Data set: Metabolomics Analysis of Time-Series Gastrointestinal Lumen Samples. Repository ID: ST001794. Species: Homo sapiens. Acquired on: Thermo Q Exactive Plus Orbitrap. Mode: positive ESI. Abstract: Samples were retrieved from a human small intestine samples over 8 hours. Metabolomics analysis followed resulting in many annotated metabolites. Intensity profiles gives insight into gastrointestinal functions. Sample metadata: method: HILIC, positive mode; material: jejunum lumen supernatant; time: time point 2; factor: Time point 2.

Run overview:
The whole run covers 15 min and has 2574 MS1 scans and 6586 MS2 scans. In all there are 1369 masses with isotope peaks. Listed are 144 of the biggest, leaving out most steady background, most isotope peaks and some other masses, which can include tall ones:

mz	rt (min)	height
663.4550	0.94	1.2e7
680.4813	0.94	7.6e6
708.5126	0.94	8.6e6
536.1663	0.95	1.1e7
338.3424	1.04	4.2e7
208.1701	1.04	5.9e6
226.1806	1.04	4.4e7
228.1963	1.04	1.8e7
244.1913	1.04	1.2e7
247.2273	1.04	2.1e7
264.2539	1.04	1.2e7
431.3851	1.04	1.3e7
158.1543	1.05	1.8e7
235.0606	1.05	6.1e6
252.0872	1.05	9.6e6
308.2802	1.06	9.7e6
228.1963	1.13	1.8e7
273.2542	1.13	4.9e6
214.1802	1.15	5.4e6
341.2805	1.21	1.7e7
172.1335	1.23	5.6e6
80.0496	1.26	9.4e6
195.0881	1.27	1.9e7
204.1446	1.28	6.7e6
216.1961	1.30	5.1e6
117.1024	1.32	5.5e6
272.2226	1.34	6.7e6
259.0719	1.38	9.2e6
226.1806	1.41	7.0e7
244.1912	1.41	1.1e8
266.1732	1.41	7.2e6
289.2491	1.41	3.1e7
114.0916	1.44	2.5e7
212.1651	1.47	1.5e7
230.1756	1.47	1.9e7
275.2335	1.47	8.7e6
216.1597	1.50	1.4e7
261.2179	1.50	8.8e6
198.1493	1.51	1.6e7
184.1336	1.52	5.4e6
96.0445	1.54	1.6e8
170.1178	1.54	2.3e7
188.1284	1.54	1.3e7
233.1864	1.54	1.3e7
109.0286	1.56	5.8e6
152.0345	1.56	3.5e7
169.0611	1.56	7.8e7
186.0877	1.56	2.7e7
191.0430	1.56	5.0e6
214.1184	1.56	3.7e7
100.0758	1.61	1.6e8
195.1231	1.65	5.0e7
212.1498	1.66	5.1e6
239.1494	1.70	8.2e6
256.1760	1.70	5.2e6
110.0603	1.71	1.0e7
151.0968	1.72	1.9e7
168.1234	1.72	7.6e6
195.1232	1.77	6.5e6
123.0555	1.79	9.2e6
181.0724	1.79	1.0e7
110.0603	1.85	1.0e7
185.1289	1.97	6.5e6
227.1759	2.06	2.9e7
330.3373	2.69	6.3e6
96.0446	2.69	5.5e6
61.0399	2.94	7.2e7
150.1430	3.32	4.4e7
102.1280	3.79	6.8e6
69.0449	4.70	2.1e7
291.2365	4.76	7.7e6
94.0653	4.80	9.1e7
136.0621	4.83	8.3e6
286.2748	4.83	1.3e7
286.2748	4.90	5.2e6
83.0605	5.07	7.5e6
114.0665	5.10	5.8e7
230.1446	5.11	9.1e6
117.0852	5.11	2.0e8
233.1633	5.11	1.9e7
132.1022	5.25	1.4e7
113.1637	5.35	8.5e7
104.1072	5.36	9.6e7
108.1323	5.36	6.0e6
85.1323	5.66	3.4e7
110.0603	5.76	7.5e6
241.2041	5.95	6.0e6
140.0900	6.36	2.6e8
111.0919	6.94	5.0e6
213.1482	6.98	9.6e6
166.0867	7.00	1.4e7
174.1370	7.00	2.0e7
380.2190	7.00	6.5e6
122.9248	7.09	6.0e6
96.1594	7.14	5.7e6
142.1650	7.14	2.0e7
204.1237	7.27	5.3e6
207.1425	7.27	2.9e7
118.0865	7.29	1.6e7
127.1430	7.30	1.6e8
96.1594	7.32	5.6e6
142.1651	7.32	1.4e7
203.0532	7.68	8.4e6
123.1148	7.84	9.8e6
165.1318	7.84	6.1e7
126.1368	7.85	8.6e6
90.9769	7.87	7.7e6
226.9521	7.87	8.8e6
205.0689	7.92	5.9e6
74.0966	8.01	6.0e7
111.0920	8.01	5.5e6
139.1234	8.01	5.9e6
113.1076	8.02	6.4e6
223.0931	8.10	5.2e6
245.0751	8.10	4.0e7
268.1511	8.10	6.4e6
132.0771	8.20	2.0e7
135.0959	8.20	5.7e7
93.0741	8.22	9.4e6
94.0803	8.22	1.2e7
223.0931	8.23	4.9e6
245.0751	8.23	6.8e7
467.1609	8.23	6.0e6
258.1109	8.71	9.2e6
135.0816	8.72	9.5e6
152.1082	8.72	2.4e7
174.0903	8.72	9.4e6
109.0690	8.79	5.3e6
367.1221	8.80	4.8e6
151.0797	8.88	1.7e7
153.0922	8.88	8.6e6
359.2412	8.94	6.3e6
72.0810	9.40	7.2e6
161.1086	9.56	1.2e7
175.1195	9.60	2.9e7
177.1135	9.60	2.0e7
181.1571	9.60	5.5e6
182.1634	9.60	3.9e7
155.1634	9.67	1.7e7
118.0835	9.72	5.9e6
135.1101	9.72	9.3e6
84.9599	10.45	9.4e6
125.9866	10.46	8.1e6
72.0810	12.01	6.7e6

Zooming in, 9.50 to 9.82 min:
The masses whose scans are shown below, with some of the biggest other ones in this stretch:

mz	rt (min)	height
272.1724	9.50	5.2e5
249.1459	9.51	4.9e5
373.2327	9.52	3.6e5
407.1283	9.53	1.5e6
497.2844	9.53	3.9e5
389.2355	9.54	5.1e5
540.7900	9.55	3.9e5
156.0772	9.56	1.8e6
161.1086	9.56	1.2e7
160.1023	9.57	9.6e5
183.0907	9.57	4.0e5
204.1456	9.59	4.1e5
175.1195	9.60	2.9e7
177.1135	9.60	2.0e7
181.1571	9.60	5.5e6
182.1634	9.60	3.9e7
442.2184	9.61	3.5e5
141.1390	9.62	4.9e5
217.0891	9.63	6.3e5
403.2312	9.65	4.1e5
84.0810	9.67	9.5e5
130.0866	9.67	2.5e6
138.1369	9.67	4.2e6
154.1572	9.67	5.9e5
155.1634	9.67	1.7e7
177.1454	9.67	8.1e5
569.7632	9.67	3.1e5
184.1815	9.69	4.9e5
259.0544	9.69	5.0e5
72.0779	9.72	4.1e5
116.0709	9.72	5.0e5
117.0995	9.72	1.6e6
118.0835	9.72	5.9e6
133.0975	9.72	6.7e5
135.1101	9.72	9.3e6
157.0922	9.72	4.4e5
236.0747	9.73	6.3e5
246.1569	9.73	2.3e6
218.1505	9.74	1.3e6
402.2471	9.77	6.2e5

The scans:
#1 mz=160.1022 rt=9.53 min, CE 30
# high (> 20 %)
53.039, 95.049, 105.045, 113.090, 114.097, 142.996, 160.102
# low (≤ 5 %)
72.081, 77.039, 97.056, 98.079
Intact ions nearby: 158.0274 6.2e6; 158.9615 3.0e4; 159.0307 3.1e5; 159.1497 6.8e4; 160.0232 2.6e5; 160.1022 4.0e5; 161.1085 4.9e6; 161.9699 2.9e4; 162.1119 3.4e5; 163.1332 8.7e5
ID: Mass differences fit CH2O2 to 114.097. No formula scored well. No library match.

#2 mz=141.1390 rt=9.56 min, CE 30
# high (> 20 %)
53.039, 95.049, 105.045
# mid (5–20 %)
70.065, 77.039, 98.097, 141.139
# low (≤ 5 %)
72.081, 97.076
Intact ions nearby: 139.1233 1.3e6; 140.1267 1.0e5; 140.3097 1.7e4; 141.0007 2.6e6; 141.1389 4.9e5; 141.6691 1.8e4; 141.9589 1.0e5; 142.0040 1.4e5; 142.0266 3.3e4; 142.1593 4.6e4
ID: Ion C8H17N2+, likely [M+H]+ of C8H16N2; structure open. Much of the strong signal is not assigned to this ion. The spectrum may be mixed.

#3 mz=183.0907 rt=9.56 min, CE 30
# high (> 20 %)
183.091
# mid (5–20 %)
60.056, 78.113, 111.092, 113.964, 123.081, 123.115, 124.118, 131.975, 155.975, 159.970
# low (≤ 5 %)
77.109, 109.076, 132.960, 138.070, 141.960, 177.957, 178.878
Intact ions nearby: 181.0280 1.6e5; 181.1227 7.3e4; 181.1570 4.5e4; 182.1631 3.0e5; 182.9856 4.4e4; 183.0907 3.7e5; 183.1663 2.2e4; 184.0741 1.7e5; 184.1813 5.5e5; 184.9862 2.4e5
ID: Mass differences fit CH3NO to 138.070. Small ions: 123.081 C8H11O+, 109.076 C6H9N2+. No formula scored well. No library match.

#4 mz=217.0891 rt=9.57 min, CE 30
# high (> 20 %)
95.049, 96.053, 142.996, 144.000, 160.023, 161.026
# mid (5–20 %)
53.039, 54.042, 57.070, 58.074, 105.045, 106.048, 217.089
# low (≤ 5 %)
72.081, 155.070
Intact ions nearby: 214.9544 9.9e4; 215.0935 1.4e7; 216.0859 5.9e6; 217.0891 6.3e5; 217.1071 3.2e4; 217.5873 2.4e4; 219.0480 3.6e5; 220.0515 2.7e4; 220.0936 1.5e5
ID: Likely magnesium adduct ion: MgC4H16N3O4Na+.

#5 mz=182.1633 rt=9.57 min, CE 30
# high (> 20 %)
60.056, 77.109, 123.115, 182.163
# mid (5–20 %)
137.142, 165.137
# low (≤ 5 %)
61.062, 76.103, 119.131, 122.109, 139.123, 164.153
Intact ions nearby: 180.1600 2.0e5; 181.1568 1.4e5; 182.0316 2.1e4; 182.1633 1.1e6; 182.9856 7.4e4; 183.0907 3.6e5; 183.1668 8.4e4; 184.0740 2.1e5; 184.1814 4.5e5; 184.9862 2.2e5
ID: Mass differences fit NH3 to 165.137, CH3NO to 137.142. No formula scored well. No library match.

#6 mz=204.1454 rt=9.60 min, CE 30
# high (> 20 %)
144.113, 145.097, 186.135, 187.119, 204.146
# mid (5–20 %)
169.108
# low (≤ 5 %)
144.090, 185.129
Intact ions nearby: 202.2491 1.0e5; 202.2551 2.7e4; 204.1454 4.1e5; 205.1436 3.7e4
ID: Mass differences fit NH3 to 187.119, H2O to 186.135. Small ions: 145.097 C6H13N2O2+, 144.113 C6H14N3O+. No formula scored well. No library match.

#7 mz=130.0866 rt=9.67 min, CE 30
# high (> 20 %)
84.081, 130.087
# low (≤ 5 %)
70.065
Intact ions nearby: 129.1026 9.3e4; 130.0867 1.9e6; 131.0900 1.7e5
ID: Ion C6H12NO2+, likely [M+H]+ of C6H11NO2; structure open.
Assigned peaks:
- 130.087 C6H12NO2+ precursor
- 84.081 C5H10N+
- 70.065 C4H8N+

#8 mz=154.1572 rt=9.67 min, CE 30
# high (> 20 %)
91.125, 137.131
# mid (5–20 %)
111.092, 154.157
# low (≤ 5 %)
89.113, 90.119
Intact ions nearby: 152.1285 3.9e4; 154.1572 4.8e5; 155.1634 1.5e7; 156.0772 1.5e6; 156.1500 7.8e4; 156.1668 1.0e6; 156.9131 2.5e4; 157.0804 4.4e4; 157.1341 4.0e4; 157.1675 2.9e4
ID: Mass differences fit NH3 to 137.131. No formula scored well. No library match.

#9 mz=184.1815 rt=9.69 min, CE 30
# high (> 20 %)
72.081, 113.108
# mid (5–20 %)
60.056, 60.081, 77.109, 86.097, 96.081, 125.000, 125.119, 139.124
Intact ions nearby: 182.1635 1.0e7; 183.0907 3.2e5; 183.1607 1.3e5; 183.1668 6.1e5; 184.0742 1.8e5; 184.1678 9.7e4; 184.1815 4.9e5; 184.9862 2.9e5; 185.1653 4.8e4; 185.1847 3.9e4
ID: Ion formula C10H22N3+; adduct and structure open.
Assigned peaks:
- 139.124 C8H15N2+
- 113.108 C6H13N2+
- 96.081 C6H10N+
- 86.097 C5H12N+
- 72.081 C4H10N+
- 60.081 C3H10N+

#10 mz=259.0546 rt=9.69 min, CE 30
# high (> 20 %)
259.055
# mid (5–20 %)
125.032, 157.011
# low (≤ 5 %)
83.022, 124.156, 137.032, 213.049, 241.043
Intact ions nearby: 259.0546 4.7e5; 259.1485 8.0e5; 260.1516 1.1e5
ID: Ion C7H12N2NaO7+, likely [M+Na]+ of C7H12N2O7; structure open.
Chance of each structure for C7H12N2O7 [M+Na]+:
- 0.11 NC(=O)NC(C=O)C(O)C(O)C(O)C(=O)O (in silico)
- 0.89 other
Assigned peaks:
- 259.055 C7H12N2NaO7+ precursor
- 241.043 C7H10N2NaO6+
- 213.049 C6H10N2NaO5+
- 157.011 C4H6NaO5+
- 137.032 C4H6N2NaO2+
- 125.032 C3H6N2NaO2+

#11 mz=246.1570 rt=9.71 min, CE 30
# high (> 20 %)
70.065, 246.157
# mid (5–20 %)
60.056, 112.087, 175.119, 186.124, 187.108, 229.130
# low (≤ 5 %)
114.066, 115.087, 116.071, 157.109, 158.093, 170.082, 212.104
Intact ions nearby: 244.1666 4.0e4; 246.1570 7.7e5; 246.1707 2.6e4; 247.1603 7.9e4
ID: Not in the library, but it fragments like 2-(2-amino-5-carbamimidamidopentanamido)-3-methylpentanoic acid (CCC(C)C(NC(=O)C(N)CCCN=C(N)N)C(=O)O) offset by -42.0470 = -C3H6. That gives C9H19N5O3 ([M+H]+).
Assigned peaks:
- 246.157 C9H20N5O3+ precursor
- 229.130 C9H17N4O3+
- 187.108 C8H15N2O3+
- 186.124 C8H16N3O2+
- 175.119 C6H15N4O2+
- 158.093 C6H12N3O2+
- 157.109 C6H13N4O+
- 116.071 C5H10NO2+
- 115.087 C5H11N2O+
- 114.066 C4H8N3O+
- 112.087 C5H10N3+
- 70.065 C4H8N+

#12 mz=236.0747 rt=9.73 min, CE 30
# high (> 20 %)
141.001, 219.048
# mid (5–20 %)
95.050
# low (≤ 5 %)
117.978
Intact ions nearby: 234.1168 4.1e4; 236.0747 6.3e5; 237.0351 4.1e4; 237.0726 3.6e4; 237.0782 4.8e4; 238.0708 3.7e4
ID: Best structure, with high confidence: Diphenylsulfone, O=S(=O)(c1ccccc1)c1ccccc1 (C12H10O2S, [M+NH4]+).
Chance of each structure for C12H10O2S [M+NH4]+:
- 0.95 Diphenylsulfone, O=S(=O)(c1ccccc1)c1ccccc1
- 0.05 other
Assigned peaks:
- 219.048 C12H11O2S+
- 141.001 C6H5O2S+ from *S(=O)(=O)c1ccccc1
- 95.050 C6H7O+

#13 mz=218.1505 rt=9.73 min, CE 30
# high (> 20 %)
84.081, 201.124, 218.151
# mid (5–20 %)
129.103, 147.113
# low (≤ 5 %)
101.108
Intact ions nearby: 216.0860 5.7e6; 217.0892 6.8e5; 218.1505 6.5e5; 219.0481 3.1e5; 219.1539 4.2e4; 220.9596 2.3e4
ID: Ion formula C9H20N3O3+; adduct and structure open.
Assigned peaks:
- 218.151 C9H20N3O3+ precursor
- 201.124 C9H17N2O3+
- 147.113 C6H15N2O2+
- 129.103 C6H13N2O+
- 101.108 C5H13N2+
- 84.081 C5H10N+

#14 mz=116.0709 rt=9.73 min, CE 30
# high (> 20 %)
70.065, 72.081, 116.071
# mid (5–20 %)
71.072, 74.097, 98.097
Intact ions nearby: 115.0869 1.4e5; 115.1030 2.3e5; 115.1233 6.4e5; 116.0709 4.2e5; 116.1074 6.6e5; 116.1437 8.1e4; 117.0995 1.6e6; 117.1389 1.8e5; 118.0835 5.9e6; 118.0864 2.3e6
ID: Mass differences fit CO2 to 72.081, CH2O2 to 70.065. Small ions: 72.081 C4H10N+, 70.065 C4H8N+. No formula scored well. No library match. The spectrum may be mixed.

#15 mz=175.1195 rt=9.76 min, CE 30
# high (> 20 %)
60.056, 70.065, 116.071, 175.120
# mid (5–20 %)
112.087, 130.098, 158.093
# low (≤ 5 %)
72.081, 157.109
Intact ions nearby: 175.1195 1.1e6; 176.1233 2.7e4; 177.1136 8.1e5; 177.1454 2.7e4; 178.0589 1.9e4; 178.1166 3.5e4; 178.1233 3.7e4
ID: Arginine, C6H14N4O2, [M+H]+, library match (level 2). SMILES N=C(N)NCCCC(N)C(=O)O.
Assigned peaks:
- 175.120 C6H15N4O2+ precursor
- 158.093 C6H12N3O2+
- 157.109 C6H13N4O+
- 130.098 C5H12N3O+
- 116.071 C5H10NO2+ from *CCCC(N)C(=O)O
- 112.087 C5H10N3+
- 72.081 C4H10N+
- 70.065 C4H8N+

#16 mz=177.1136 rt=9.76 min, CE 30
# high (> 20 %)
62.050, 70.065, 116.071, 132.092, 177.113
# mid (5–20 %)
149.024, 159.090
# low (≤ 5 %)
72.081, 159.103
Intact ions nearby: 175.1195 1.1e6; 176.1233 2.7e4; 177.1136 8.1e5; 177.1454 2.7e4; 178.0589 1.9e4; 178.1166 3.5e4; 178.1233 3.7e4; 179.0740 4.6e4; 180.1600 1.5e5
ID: Mass differences fit CH3NO to 132.092. Small ions: 70.065 C4H8N+. No formula scored well. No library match.

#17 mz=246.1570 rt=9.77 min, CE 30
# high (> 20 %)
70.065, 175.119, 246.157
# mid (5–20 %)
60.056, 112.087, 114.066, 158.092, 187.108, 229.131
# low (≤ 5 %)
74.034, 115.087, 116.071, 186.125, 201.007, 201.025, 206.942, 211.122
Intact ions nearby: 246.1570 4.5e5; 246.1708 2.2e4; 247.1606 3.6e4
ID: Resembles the [M+H]+ spectrum of 2-(2-amino-5-carbamimidamidopentanamido)-3-methylpentanoic acid (CCC(C)C(NC(=O)C(N)CCCN=C(N)N)C(=O)O, m/z 288.2030); the precursor differs by -C3H6. Ion C9H20N5O3+, neutral C9H19N5O3. The link is tentative.
Assigned peaks:
- 246.157 C9H20N5O3+ precursor
- 229.131 C9H17N4O3+
- 187.108 C8H15N2O3+
- 175.119 C6H15N4O2+
- 158.092 C6H12N3O2+
- 116.071 C5H10NO2+
- 115.087 C5H11N2O+
- 114.066 C4H8N3O+
- 112.087 C5H10N3+
- 70.065 C4H8N+

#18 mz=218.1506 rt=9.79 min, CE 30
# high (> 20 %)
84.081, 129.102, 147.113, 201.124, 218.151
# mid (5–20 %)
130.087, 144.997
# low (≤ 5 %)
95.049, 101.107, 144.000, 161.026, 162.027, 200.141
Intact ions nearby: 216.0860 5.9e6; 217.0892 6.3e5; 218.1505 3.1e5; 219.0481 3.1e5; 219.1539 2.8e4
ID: Ion formula C9H20N3O3+; adduct and structure open. Likely class: Carboxylic acids and derivatives.
Assigned peaks:
- 218.151 C9H20N3O3+ precursor
- 201.124 C9H17N2O3+
- 147.113 C6H15N2O2+
- 130.087 C6H12NO2+
- 129.102 C6H13N2O+
- 95.049 C6H7O+
- 84.081 C5H10N+

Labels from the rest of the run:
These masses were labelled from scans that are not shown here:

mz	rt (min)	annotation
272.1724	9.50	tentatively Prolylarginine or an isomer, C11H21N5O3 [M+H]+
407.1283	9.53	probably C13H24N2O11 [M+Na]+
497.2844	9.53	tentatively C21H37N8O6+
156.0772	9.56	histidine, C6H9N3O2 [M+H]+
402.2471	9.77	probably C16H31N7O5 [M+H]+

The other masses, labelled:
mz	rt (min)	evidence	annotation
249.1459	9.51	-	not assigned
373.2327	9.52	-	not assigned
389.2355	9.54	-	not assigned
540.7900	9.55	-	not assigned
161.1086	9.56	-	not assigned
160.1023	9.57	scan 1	not assigned
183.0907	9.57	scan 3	not assigned
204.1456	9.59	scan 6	not assigned
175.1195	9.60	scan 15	putatively Arginine, C6H14N4O2 [M+H]+
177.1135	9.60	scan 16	not assigned
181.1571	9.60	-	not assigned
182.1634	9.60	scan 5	not assigned
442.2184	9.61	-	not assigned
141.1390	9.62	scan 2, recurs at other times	probably C8H16N2 [M+H]+ (the spectrum may be mixed) (perhaps background, or a peak's tail)
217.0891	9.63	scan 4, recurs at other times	probably a magnesium adduct ion (perhaps background, or a peak's tail)
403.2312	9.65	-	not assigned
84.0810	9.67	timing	probably an in-source fragment of the molecule that gives 130.0866 (C6H11NO2)
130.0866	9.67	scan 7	probably C6H11NO2 [M+H]+
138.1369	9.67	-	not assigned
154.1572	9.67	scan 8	not assigned
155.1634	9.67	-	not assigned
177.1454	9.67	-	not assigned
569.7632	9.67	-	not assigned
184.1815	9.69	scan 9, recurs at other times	C10H22N3+ (perhaps background, or a peak's tail)
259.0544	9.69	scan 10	probably C7H12N2O7 [M+Na]+
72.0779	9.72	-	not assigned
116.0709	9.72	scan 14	not assigned
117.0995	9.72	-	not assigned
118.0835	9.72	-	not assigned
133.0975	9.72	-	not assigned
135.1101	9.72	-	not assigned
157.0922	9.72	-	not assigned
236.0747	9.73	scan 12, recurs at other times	Diphenylsulfone, C12H10O2S [M+NH4]+, usually a lab contaminant (perhaps background, or a peak's tail)
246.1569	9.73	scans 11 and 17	probably C9H19N5O3 [M+H]+
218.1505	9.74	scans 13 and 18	C9H20N3O3+

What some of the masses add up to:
- At 9.67 min, 2 masses probably come from one molecule, C6H11NO2: 130.0866 [M+H]+ and 84.0810 fragment.